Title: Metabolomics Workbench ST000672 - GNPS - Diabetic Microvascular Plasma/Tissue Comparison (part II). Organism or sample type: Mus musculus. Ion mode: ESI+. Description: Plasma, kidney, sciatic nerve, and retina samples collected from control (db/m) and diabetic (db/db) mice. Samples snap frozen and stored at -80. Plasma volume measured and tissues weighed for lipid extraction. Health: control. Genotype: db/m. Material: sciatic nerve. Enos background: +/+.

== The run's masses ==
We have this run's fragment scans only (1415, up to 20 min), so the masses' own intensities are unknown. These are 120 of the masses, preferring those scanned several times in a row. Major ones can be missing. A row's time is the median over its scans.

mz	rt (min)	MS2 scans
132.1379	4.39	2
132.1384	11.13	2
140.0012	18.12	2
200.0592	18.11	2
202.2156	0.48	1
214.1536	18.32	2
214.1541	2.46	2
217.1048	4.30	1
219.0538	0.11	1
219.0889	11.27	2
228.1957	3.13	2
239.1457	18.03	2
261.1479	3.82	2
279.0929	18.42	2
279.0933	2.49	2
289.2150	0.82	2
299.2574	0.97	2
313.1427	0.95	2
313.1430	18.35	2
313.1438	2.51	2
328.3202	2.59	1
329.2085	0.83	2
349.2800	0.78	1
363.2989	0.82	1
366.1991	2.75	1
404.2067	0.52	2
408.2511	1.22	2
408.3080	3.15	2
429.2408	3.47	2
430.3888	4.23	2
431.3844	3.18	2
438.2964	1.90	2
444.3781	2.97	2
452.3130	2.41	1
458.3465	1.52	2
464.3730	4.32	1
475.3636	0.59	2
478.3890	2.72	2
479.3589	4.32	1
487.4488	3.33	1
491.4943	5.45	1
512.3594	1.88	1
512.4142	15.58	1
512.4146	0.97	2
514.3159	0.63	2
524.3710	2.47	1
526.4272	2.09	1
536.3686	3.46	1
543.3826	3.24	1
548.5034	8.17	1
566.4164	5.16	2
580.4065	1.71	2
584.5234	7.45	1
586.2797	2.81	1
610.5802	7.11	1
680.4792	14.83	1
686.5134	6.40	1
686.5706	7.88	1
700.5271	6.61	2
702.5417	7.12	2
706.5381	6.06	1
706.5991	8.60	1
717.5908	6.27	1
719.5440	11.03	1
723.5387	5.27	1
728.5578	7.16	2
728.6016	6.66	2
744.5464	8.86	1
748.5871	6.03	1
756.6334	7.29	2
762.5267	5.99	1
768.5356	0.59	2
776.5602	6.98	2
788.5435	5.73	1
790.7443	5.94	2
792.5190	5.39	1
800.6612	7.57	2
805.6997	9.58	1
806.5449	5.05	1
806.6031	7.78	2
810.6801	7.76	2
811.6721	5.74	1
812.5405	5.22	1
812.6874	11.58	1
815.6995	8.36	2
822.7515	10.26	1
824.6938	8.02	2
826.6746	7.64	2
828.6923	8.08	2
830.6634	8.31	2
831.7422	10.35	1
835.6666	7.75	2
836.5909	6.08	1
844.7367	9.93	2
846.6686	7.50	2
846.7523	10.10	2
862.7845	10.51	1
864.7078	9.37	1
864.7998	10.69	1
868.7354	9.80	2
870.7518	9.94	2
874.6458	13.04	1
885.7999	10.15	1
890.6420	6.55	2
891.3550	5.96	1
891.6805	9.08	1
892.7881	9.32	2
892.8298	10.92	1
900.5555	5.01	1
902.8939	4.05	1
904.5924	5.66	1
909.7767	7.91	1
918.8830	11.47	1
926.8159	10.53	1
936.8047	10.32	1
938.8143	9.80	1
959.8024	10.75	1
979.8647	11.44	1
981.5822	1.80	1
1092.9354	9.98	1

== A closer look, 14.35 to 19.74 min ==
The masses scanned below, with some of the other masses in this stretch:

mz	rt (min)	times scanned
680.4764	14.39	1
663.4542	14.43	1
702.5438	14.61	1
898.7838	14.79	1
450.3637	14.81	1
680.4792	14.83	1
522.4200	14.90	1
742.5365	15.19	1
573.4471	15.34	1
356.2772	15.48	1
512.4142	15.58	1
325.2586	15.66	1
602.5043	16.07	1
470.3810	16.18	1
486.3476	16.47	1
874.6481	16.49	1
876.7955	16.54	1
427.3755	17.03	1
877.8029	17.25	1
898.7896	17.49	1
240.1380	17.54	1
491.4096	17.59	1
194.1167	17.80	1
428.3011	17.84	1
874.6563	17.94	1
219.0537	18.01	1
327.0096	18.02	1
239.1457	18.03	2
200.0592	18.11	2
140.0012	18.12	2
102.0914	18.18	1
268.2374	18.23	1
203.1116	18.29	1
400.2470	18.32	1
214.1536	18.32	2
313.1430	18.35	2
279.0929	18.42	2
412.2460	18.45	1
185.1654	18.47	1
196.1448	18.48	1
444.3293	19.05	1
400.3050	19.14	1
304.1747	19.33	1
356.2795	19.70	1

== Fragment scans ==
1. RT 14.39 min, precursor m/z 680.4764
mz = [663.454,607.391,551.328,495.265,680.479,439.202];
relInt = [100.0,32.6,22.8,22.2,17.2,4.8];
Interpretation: Likely Tris(2,4-di-tert-butylphenyl)phosphate, CC(C)(C)c1ccc(OP(=O)(Oc2ccc(C(C)(C)C)cc2C(C)(C)C)Oc2ccc(C(C)(C)C)cc2C(C)(C)C)c(C(C)(C)C)c1 or a close isomer (C42H63O4P, [M+NH4]+). Confidence 0.78.
Peaks:
- 680.479 C42H67NO4P+ (precursor)
- 663.454 C42H64O4P+
- 607.391 C38H56O4P+
- 551.328 C34H48O4P+
- 495.265 C30H40O4P+
- 439.202 C26H32O4P+
Candidates for C42H63O4P [M+NH4]+, with the chance of each:
- Tris(2,4-di-tert-butylphenyl)phosphate, CC(C)(C)c1ccc(OP(=O)(Oc2ccc(C(C)(C)C)cc2C(C)(C)C)Oc2ccc(C(C)(C)C)cc2C(C)(C)C)c(C(C)(C)C)c1 (36%)
- tris(3,5-ditert-butylphenyl) phosphate, CC(C)(C)c1cc(OP(=O)(Oc2cc(C(C)(C)C)cc(C(C)(C)C)c2)Oc2cc(C(C)(C)C)cc(C(C)(C)C)c2)cc(C(C)(C)C)c1 (4%)
- something else (60%)

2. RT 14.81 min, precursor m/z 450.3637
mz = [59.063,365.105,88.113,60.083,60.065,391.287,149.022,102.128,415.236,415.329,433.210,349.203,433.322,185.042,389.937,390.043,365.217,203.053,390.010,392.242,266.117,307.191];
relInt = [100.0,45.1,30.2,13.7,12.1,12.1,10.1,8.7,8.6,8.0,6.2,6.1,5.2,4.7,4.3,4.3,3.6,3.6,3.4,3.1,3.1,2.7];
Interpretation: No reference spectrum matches. No formula scored well. Low-mass fragments fit 102.128 C6H16N+, 88.113 C5H14N+.

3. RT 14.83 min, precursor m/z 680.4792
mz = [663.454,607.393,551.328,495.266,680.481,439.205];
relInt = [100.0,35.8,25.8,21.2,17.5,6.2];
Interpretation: Likely Tris(2,4-di-tert-butylphenyl)phosphate, CC(C)(C)c1ccc(OP(=O)(Oc2ccc(C(C)(C)C)cc2C(C)(C)C)Oc2ccc(C(C)(C)C)cc2C(C)(C)C)c(C(C)(C)C)c1 or a close isomer (C42H63O4P, [M+NH4]+). Confidence 0.78.
Peaks:
- 680.481 C42H67NO4P+ (precursor)
- 663.454 C42H64O4P+
- 607.393 C38H56O4P+
- 551.328 C34H48O4P+
- 495.266 C30H40O4P+
- 439.205 C26H32O4P+
Candidates for C42H63O4P [M+NH4]+, with the chance of each:
- Tris(2,4-di-tert-butylphenyl)phosphate, CC(C)(C)c1ccc(OP(=O)(Oc2ccc(C(C)(C)C)cc2C(C)(C)C)Oc2ccc(C(C)(C)C)cc2C(C)(C)C)c(C(C)(C)C)c1 (36%)
- tris(3,5-ditert-butylphenyl) phosphate, CC(C)(C)c1cc(OP(=O)(Oc2cc(C(C)(C)C)cc(C(C)(C)C)c2)Oc2cc(C(C)(C)C)cc(C(C)(C)C)c2)cc(C(C)(C)C)c1 (4%)
- something else (60%)

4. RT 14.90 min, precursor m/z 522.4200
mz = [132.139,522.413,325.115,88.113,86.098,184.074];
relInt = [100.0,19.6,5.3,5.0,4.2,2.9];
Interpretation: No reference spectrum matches. No formula scored well. Low-mass fragments fit 132.139 C7H18NO+, 88.113 C5H14N+.

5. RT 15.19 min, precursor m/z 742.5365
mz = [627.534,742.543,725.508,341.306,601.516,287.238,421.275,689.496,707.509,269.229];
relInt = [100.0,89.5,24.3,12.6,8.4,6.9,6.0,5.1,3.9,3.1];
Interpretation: The ion is C41H77NO8P+. Confidence 0.95.
Peaks:
- 742.543 C41H77NO8P+ (precursor)
- 689.496 C41H70O6P+
- 341.306 C21H41O3+
- 287.238 C20H31O+

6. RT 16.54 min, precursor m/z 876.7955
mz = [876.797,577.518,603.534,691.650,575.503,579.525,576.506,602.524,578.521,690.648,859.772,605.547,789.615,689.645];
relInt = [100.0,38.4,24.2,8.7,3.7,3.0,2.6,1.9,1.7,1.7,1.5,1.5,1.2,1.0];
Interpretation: Level 4: C55H106NO6+.
Peaks:
- 876.797 C55H106NO6+ (precursor)
- 603.534 C39H71O4+
- 577.518 C37H69O4+
- 575.503 C37H67O4+

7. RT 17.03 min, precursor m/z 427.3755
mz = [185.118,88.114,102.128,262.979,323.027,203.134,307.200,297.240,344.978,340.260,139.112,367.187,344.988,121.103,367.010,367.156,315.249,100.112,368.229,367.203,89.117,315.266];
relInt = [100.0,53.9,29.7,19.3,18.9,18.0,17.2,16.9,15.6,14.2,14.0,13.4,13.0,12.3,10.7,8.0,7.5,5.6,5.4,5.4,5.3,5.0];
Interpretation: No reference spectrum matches. No formula scored well. Low-mass fragments fit 102.128 C6H16N+, 100.112 C6H14N+.

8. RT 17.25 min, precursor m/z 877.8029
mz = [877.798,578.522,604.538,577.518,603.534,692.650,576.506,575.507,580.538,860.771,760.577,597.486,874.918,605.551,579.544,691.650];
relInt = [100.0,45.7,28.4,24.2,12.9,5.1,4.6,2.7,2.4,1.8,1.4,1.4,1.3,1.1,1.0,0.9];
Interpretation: Best ion formula, uncertain: C55H106NO6+. What was isolated is the M+1 isotope of that ion.

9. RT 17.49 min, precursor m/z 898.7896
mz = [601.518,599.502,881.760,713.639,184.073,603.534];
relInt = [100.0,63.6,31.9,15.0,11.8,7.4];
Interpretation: Ion C57H104NO6+, likely [M+NH4]+ of C57H100O6; structure open. Confidence 0.96. Likely class: Glycerolipids.
Peaks:
- 881.760 C57H101O6+
- 603.534 C39H71O4+
- 601.518 C39H69O4+
- 599.502 C39H67O4+

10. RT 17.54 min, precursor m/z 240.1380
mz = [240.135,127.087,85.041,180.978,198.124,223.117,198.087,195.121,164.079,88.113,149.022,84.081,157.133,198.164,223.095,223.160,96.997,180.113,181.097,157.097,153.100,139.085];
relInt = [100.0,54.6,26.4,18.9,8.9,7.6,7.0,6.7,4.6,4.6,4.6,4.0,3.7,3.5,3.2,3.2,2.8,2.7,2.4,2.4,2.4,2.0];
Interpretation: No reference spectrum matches. No formula scored well. Low-mass fragments fit 88.113 C5H14N+.

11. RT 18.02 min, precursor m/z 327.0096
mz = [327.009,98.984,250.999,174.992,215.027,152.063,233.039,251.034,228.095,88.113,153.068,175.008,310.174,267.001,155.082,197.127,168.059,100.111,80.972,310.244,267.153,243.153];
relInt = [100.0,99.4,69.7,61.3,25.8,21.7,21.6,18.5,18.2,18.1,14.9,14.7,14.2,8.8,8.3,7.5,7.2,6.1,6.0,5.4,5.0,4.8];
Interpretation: Best ion formula, uncertain: C9H19Cl3O4P+. Confidence 0.76. Likely class: Organic phosphoric acids and derivatives. A better scan would help confirm this.

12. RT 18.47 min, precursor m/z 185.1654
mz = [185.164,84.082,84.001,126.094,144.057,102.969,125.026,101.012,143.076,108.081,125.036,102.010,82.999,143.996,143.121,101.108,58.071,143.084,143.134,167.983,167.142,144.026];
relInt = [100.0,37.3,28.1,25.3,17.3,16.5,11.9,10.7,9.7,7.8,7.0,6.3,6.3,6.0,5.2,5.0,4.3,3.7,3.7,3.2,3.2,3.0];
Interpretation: Best ion formula, uncertain: C10H21N2O+. The call may need more than this one scan.

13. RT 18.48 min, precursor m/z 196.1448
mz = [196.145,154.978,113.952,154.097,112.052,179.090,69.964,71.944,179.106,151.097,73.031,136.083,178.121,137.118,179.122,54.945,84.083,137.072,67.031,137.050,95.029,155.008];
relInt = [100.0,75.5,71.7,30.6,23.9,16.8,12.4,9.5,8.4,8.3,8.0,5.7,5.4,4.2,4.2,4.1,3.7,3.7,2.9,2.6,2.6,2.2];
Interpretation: Best ion formula, uncertain: C10H18N3O+. Another ion of the same compound would help confirm this.

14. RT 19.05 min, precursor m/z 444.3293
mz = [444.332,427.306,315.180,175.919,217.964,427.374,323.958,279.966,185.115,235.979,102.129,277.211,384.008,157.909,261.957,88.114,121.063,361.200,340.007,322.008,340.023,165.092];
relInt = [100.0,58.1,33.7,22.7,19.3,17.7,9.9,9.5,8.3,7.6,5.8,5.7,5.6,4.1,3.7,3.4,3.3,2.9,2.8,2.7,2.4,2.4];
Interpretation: Likely CC(C)(C)CC(C)(C)c1ccc(OCCOCCOCCOCCOCCO)cc1 (C24H42O6, [M+NH4]+).

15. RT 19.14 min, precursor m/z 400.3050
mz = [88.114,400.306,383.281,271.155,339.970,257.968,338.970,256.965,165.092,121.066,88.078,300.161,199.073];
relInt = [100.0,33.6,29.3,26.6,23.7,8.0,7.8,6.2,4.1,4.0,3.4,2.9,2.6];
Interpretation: Best ion formula, uncertain: C22H42NO5+. The call may need more than this one scan.

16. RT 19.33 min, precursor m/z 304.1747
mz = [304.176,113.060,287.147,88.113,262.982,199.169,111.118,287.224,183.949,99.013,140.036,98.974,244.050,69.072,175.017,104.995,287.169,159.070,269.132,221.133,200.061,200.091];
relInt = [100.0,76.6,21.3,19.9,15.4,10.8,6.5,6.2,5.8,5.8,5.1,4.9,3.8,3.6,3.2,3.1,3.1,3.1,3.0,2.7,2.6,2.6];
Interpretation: The ion is C14H26NO6+. Confidence 0.91.
Peaks:
- 304.176 C14H26NO6+ (precursor)
- 199.169 C12H23O2+
- 113.060 C6H9O2+

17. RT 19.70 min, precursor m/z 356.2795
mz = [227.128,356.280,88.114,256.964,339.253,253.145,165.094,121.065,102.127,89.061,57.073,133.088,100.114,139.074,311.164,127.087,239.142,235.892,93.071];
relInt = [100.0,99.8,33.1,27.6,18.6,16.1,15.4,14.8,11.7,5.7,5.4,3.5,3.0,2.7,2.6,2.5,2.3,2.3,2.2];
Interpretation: Best ion formula, uncertain: C20H38NO4+. The call may need more than this one scan. Confidence 0.59.
Peaks:
- 356.280 C20H38NO4+ (precursor)
- 339.253 C20H35O4+
- 227.128 C12H19O4+
- 121.065 C8H9O+
Candidates for C20H34O4 [M+NH4]+, with the chance of each:
- CC(C)(C)CC(C)(C)c1ccc(OCCOCCOCCO)cc1 (37%)
- something else (63%)

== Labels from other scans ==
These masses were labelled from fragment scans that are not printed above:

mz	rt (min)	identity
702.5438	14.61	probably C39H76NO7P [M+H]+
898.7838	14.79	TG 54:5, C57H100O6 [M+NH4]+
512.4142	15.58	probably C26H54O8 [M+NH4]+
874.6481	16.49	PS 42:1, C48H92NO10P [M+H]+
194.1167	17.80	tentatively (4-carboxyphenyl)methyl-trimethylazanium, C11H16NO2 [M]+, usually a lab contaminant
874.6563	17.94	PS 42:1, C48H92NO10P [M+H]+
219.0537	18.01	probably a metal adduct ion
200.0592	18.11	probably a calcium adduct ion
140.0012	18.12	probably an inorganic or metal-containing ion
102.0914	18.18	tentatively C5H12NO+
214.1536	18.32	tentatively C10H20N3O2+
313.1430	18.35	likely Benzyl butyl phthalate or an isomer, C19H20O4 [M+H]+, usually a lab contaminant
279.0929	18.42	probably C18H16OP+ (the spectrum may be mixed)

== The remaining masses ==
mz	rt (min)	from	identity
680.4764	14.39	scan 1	likely Tris(2,4-di-tert-butylphenyl)phosphate or an isomer, C42H63O4P [M+NH4]+, usually a lab contaminant
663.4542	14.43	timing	probably [M+H]+ of the molecule that gives 680.4764 (likely Tris(2,4-di-tert-butylphenyl)phosphate or an isomer), usually a lab contaminant
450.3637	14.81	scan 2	unassigned
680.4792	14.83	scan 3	likely Tris(2,4-di-tert-butylphenyl)phosphate or an isomer, C42H63O4P [M+NH4]+, usually a lab contaminant
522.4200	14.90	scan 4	unassigned
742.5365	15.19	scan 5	C41H77NO8P+
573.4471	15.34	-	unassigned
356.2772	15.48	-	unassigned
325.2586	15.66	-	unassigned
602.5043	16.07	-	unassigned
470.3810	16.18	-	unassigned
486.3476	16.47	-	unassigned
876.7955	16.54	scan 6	C55H106NO6+
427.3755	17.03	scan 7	unassigned
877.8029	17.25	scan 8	perhaps an isotope peak of C55H106NO6+
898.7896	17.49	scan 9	probably C57H100O6 [M+NH4]+
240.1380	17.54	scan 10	unassigned
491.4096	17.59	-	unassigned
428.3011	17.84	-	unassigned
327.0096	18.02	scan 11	tentatively C9H19Cl3O4P+
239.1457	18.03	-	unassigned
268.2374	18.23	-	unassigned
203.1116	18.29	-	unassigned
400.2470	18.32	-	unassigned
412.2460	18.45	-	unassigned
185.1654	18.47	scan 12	tentatively C10H21N2O+
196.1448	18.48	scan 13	tentatively C10H18N3O+
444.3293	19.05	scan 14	likely CC(C)(C)CC(C)(C)c1ccc(OCCOCCOCCOCCOCCO)cc1, C24H42O6 [M+NH4]+, usually a lab contaminant
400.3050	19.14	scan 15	tentatively C22H42NO5+
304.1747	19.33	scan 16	C14H26NO6+
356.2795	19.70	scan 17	tentatively C20H38NO4+

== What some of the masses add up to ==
- At 14.39 min, 2 masses probably come from one molecule, likely Tris(2,4-di-tert-butylphenyl)phosphate or an isomer (C42H63O4P), usually a lab contaminant: 680.4764 [M+NH4]+ and 663.4542 [M+H]+.